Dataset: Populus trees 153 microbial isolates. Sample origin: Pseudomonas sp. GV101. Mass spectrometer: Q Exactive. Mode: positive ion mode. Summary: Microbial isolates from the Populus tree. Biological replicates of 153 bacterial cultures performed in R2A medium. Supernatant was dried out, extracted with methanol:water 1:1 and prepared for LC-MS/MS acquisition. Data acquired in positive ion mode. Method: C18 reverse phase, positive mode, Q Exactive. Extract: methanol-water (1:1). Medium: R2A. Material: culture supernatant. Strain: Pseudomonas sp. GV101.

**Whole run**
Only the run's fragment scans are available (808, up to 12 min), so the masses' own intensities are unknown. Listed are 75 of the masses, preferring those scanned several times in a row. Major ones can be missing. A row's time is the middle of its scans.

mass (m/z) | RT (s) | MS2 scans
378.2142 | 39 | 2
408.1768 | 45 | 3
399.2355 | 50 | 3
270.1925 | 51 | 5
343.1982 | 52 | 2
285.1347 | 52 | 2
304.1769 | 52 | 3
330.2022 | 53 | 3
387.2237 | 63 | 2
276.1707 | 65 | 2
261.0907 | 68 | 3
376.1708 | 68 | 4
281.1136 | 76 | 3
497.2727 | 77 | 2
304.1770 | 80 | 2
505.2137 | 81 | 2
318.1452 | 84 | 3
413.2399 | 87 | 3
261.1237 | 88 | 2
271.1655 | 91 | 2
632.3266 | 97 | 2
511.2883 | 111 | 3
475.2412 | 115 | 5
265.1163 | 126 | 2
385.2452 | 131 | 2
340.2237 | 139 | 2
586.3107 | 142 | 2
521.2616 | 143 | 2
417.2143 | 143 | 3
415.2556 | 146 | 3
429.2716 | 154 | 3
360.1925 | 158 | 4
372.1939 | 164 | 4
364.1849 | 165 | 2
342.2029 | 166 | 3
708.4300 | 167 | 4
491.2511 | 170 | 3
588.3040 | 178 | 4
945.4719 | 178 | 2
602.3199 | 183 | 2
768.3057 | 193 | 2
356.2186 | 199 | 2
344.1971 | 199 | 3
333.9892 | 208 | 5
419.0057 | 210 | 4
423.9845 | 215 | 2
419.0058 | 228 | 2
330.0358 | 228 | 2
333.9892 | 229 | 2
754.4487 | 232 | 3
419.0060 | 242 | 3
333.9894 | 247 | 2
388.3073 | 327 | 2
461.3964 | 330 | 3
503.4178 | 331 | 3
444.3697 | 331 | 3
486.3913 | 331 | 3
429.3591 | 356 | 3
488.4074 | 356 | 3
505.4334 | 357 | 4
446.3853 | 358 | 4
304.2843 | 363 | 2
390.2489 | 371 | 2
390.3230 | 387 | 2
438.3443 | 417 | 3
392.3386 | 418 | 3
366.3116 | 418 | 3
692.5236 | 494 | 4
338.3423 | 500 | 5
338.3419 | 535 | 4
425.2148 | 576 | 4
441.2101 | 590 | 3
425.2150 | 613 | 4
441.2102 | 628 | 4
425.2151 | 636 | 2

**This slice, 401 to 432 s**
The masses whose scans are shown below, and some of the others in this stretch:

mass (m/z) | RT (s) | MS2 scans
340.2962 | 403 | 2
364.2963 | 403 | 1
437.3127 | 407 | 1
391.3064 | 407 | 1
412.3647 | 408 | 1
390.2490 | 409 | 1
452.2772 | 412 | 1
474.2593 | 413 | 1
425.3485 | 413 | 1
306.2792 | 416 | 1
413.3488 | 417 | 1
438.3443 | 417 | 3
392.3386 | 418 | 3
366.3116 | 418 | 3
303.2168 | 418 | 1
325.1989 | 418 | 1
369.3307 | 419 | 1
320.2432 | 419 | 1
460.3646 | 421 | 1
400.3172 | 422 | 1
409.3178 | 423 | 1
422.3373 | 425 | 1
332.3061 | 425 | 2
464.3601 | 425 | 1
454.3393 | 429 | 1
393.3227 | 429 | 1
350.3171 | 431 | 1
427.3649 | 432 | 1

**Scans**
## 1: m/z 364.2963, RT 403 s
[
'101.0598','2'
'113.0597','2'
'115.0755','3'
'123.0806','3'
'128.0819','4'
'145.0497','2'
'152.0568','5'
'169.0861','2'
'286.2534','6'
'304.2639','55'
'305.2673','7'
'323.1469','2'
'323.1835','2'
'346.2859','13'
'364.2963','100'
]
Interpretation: Tentative composition C21H38N3O2+. (p = 0.84).
Peak assignments: 101.0598: C5H9O2+; 115.0755: C6H11O2+; 123.0806: C8H11O+; 128.0819: C5H10N3O+; 286.2534: C20H32N+ (loss of CH6N2O2); 304.2639: C20H34NO+ (loss of CH4N2O); 346.2859: C21H36N3O+ (loss of H2O); 364.2963: precursor

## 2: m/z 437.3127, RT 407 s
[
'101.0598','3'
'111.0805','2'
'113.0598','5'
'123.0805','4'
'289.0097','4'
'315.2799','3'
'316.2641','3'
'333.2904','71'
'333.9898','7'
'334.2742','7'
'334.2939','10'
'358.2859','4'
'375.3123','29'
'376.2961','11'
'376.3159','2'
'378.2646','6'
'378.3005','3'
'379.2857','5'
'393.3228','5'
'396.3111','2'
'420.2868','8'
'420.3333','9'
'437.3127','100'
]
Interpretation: Tentative composition C23H41N4O4+. (p = 0.79).
Peak assignments: 101.0598: C5H9O2+; 113.0598: C6H9O2+; 123.0805: C8H11O+; 333.2904: C21H37N2O+; 334.2742: C21H36NO2+; 358.2859: C22H36N3O+ (loss of CH5NO3); 375.3123: C22H39N4O+ (loss of CH2O3); 376.2961: C22H38N3O2+ (loss of CH3NO2); 378.2646: C22H36NO4+ (loss of CH5N3); 393.3228: C22H41N4O2+ (loss of CO2); 420.2868: C23H38N3O4+ (loss of NH3); 437.3127: precursor

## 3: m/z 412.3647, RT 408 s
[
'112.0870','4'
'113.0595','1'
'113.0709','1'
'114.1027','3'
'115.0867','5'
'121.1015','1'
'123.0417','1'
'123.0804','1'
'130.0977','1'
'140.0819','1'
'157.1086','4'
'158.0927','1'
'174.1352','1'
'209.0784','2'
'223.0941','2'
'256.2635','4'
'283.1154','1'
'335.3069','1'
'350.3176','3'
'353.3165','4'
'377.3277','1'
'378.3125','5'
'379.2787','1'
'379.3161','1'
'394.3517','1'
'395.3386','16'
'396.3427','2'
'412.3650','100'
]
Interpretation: [M+H]+ of C22H45N5O2; a weak lead is CCCCCCCCCCCCCCCC(=O)NC(CCCN=C(N)N)C(N)=O or something close to it. (p = 0.68). Class: Carboxylic acids and derivatives.
Peak assignments: 112.0870: C5H10N3+; 113.0595: C6H9O2+; 113.0709: C5H9N2O+; 114.1027: C5H12N3+; 115.0867: C5H11N2O+; 123.0804: C8H11O+; 130.0977: C5H12N3O+; 140.0819: C6H10N3O+; 157.1086: C6H13N4O+; 158.0927: C6H12N3O2+; 174.1352: C6H16N5O+; 256.2635: C16H34NO+; 335.3069: C21H39N2O+ (loss of CH7N3O); 350.3176: C21H40N3O+ (loss of CH6N2O); 353.3165: C21H41N2O2+ (loss of CH5N3); 395.3386: C22H43N4O2+ (loss of NH3); 412.3650: precursor

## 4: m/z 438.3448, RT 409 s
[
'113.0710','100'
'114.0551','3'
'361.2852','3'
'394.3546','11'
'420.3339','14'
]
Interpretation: Tentative composition C23H44N5O3+. This scan alone may not settle the call. (p = 0.69).
Peak assignments: 113.0710: C5H9N2O+; 394.3546: C22H44N5O+ (loss of CO2); 420.3339: C23H42N5O2+ (loss of H2O)

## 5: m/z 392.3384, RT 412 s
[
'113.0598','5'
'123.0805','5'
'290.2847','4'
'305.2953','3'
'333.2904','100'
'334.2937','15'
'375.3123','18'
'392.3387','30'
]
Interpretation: Tentative composition C22H42N5O+. (p = 0.53).
Peak assignments: 123.0805: C8H11O+; 333.2904: C21H37N2O+ (loss of CH5N3); 375.3123: C22H39N4O+ (loss of NH3); 392.3387: precursor

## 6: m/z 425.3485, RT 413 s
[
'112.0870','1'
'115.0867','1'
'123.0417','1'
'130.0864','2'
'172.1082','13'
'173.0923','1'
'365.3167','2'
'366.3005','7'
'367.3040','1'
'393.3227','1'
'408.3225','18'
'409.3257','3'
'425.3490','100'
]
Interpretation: Ion C23H45N4O3+, likely [M+H]+ of C23H44N4O3; structure open. (p = 0.88). Class: Carboxylic acids and derivatives.
Peak assignments: 112.0870: C5H10N3+; 115.0867: C5H11N2O+; 130.0864: C6H12NO2+; 172.1082: C7H14N3O2+; 173.0923: C7H13N2O3+; 365.3167: C22H41N2O2+ (loss of CH4N2O); 366.3005: C22H40NO3+ (loss of CH5N3); 393.3227: C22H41N4O2+ (loss of CH4O); 408.3225: C23H42N3O3+ (loss of NH3); 425.3490: precursor

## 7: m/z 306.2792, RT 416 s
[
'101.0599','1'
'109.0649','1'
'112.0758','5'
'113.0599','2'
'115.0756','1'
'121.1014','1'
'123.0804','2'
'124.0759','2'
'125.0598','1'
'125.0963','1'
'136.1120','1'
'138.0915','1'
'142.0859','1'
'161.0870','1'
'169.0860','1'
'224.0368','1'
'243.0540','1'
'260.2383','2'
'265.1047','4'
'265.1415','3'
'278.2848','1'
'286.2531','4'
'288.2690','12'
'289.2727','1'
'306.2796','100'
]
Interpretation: Composition C20H36NO+; not identified further. Possibly formed in the source. (p = 0.98).
Peak assignments: 109.0649: C7H9O+; 112.0758: C6H10NO+; 121.1014: C9H13+; 123.0804: C8H11O+; 124.0759: C7H10NO+; 125.0963: C8H13O+; 136.1120: C9H14N+; 138.0915: C8H12NO+; 260.2383: C18H30N+ (loss of C2H6O); 278.2848: C19H36N+ (loss of CO); 288.2690: C20H34N+ (loss of H2O); 306.2796: precursor

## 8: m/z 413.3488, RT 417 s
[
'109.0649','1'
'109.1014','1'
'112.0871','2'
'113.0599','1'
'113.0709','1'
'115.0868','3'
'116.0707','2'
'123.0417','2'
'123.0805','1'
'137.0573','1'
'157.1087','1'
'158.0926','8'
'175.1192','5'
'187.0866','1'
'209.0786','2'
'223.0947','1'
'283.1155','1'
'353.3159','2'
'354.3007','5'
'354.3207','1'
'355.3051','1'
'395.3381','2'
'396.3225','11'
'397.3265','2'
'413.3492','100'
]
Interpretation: Ion C22H45N4O3+, likely [M+H]+ of C22H44N4O3; structure open. (p = 0.99). Class: Carboxylic acids and derivatives.
Ranked candidates for C22H44N4O3 [M+H]+: C16:0 N-Acyl Arginine, CCCCCCCCCCCCCCCC(=O)NC(CCCN=C(N)N)C(=O)O 0.16; none of these 0.84
Peak assignments: 109.0649: C7H9O+; 109.1014: C8H13+; 112.0871: C5H10N3+; 113.0599: C6H9O2+; 113.0709: C5H9N2O+; 115.0868: C5H11N2O+; 116.0707: C5H10NO2+; 123.0805: C8H11O+; 157.1087: C6H13N4O+; 158.0926: C6H12N3O2+; 175.1192: C6H15N4O2+; 187.0866: C11H11N2O+; 353.3159: C21H41N2O2+ (loss of CH4N2O); 354.3007: C21H40NO3+ (loss of CH5N3); 395.3381: C22H43N4O2+ (loss of H2O); 396.3225: C22H42N3O3+ (loss of NH3); 413.3492: precursor

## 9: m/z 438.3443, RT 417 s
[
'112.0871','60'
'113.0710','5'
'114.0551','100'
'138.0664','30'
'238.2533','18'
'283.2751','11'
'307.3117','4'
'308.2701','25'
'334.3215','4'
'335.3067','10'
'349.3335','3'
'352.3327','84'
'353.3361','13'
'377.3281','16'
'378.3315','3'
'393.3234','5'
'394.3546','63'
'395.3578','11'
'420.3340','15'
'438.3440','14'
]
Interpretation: Tentative composition C23H44N5O3+. (p = 0.73).
Peak assignments: 112.0871: C5H10N3+; 113.0710: C5H9N2O+; 114.0551: C5H8NO2+; 138.0664: C6H8N3O+; 238.2533: C16H32N+; 283.2751: C17H35N2O+; 308.2701: C18H34N3O+; 335.3067: C21H39N2O+; 352.3327: C21H42N3O+ (loss of C2H2N2O2); 377.3281: C22H41N4O+ (loss of CH3NO2); 393.3234: C22H41N4O2+ (loss of CH3NO); 394.3546: C22H44N5O+ (loss of CO2); 420.3340: C23H42N5O2+ (loss of H2O); 438.3440: precursor

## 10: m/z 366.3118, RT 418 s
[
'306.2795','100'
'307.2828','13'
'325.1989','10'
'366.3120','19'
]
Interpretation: Ion C21H40N3O2+, likely [M+H]+ of C21H39N3O2; structure open. (p = 0.87).
Ranked candidates for C21H39N3O2 [M+H]+: C=C(CCC(C)C)C1CCC(C)(O)C2CCC(O)(CCNC(=N)N)C2C1 (in silico) 0.08; 2-[2-(carbamoylamino)ethenyl]octadec-9-enamide, CCCCCCCCC=CCCCCCCC(C=CNC(N)=O)C(N)=O 0.03; none of these 0.89
Peak assignments: 306.2795: C20H36NO+ (loss of CH4N2O); 366.3120: precursor

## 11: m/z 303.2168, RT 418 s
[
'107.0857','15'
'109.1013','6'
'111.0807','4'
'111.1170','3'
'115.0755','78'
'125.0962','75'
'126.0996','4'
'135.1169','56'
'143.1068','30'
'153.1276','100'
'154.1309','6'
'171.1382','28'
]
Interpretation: Ion C16H31O5+, likely [M+H]+ of C16H30O5; structure open. (p = 0.99).
Ranked candidates for C16H30O5 [M+H]+: 3-(3-hydroxydecanoyloxy)hexanoic acid, CCCCCCCC(O)CC(=O)OC(CCC)CC(=O)O 0.13; 3-(3-hydroxyhexanoyloxy)decanoic acid, CCCCCCCC(CC(=O)O)OC(=O)CC(O)CCC 0.05; none of these 0.82
Peak assignments: 107.0857: C8H11+; 109.1013: C8H13+; 111.0807: C7H11O+; 115.0755: C6H11O2+; 125.0962: C8H13O+; 135.1169: C10H15+; 143.1068: C8H15O2+; 153.1276: C10H17O+; 171.1382: C10H19O2+

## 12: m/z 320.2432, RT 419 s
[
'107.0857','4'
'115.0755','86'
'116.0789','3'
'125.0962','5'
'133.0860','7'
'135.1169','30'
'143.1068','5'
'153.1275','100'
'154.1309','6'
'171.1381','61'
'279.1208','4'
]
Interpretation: Elutes with scan 11, and together they fit one molecule, C16H30O5, as [M+H]+ there and [M+NH4]+ here. The ion is then C16H34NO5+.
Ranked candidates for C16H30O5 [M+NH4]+: 3-(3-hydroxydecanoyloxy)hexanoic acid, CCCCCCCC(O)CC(=O)OC(CCC)CC(=O)O 0.18; 3-(3-hydroxyhexanoyloxy)decanoic acid, CCCCCCCC(CC(=O)O)OC(=O)CC(O)CCC 0.10; CC(CCCCCCCC(=O)O)OC1CCC(O)C(C)O1 (in silico) 0.03; none of these 0.69
Peak assignments: 115.0755: C6H11O2+; 125.0962: C8H13O+; 133.0860: C6H13O3+; 135.1169: C10H15+; 143.1068: C8H15O2+; 153.1275: C10H17O+; 171.1381: C10H19O2+

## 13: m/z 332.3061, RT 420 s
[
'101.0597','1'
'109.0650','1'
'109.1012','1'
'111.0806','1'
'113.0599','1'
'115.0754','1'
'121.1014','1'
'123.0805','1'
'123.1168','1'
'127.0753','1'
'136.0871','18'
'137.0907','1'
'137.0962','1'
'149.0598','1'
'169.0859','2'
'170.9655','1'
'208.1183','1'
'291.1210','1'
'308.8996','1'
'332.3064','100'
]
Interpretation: Tentative composition C21H38N3+. Another ion of the same compound would help confirm this. (p = 0.57).
Peak assignments: 109.1012: C8H13+; 123.1168: C9H15+; 136.0871: C7H10N3+; 332.3064: precursor

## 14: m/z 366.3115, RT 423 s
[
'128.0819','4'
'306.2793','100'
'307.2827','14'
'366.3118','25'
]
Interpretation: Ion C21H40N3O2+, likely [M+H]+ of C21H39N3O2; structure open. (p = 0.87).
Ranked candidates for C21H39N3O2 [M+H]+: C=C(CCC(C)C)C1CCC(C)(O)C2CCC(O)(CCNC(=N)N)C2C1 (in silico) 0.08; 2-[2-(carbamoylamino)ethenyl]octadec-9-enamide, CCCCCCCCC=CCCCCCCC(C=CNC(N)=O)C(N)=O 0.03; none of these 0.89
Peak assignments: 128.0819: C5H10N3O+; 306.2793: C20H36NO+ (loss of CH4N2O); 366.3118: precursor

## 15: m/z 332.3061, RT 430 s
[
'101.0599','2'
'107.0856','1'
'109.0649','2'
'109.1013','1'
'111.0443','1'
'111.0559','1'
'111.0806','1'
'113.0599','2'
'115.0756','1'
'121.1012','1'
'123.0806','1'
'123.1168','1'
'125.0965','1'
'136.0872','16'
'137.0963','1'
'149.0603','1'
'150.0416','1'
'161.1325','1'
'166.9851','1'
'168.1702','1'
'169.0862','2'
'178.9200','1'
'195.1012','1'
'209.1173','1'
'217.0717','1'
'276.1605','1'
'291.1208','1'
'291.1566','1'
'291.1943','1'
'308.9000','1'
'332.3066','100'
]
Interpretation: Composition C21H38N3+; not identified further. Another ion of the same compound would help confirm this. (p = 0.97).
Peak assignments: 107.0856: C8H11+; 109.1013: C8H13+; 121.1012: C9H13+; 123.1168: C9H15+; 136.0872: C7H10N3+; 332.3066: precursor

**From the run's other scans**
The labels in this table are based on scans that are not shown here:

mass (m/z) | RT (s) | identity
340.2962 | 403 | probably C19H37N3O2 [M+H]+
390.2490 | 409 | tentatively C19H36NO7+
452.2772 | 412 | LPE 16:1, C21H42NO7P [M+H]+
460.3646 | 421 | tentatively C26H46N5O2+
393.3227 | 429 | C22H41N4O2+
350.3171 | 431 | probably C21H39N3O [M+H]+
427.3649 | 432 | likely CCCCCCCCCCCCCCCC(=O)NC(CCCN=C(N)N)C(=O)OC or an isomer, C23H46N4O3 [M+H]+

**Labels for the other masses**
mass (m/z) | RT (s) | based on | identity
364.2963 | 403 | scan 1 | tentatively C21H38N3O2+
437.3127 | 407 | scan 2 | tentatively C23H41N4O4+
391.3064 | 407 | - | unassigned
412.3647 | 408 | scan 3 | tentatively CCCCCCCCCCCCCCCC(=O)NC(CCCN=C(N)N)C(N)=O or an isomer, C22H45N5O2 [M+H]+
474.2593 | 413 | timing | probably [M+Na]+ of the molecule that gives 452.2772 (LPE 16:1)
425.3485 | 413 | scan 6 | probably C23H44N4O3 [M+H]+
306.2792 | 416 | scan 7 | C20H36NO+
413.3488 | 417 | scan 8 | probably C22H44N4O3 [M+H]+
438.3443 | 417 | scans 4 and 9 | tentatively C23H44N5O3+
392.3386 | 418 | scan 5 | tentatively C22H42N5O+
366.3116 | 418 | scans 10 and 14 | probably C21H39N3O2 [M+H]+
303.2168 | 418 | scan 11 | probably C16H30O5 [M+H]+
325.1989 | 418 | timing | probably [M+Na]+ of the molecule that gives 303.2168 (C16H30O5)
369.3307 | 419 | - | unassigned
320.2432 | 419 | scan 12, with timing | probably [M+NH4]+ of the molecule that gives 303.2168 (C16H30O5)
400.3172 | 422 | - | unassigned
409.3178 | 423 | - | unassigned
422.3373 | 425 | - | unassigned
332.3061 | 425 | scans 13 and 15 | tentatively C21H38N3+
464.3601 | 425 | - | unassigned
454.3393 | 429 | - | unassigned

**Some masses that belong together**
- At 412 s, 2 masses probably come from one molecule, LPE 16:1 (C21H42NO7P): 452.2772 [M+H]+ and 474.2593 [M+Na]+.
- At 418 s, 3 masses probably come from one molecule, C16H30O5: 303.2168 [M+H]+, 325.1989 [M+Na]+ and 320.2432 [M+NH4]+.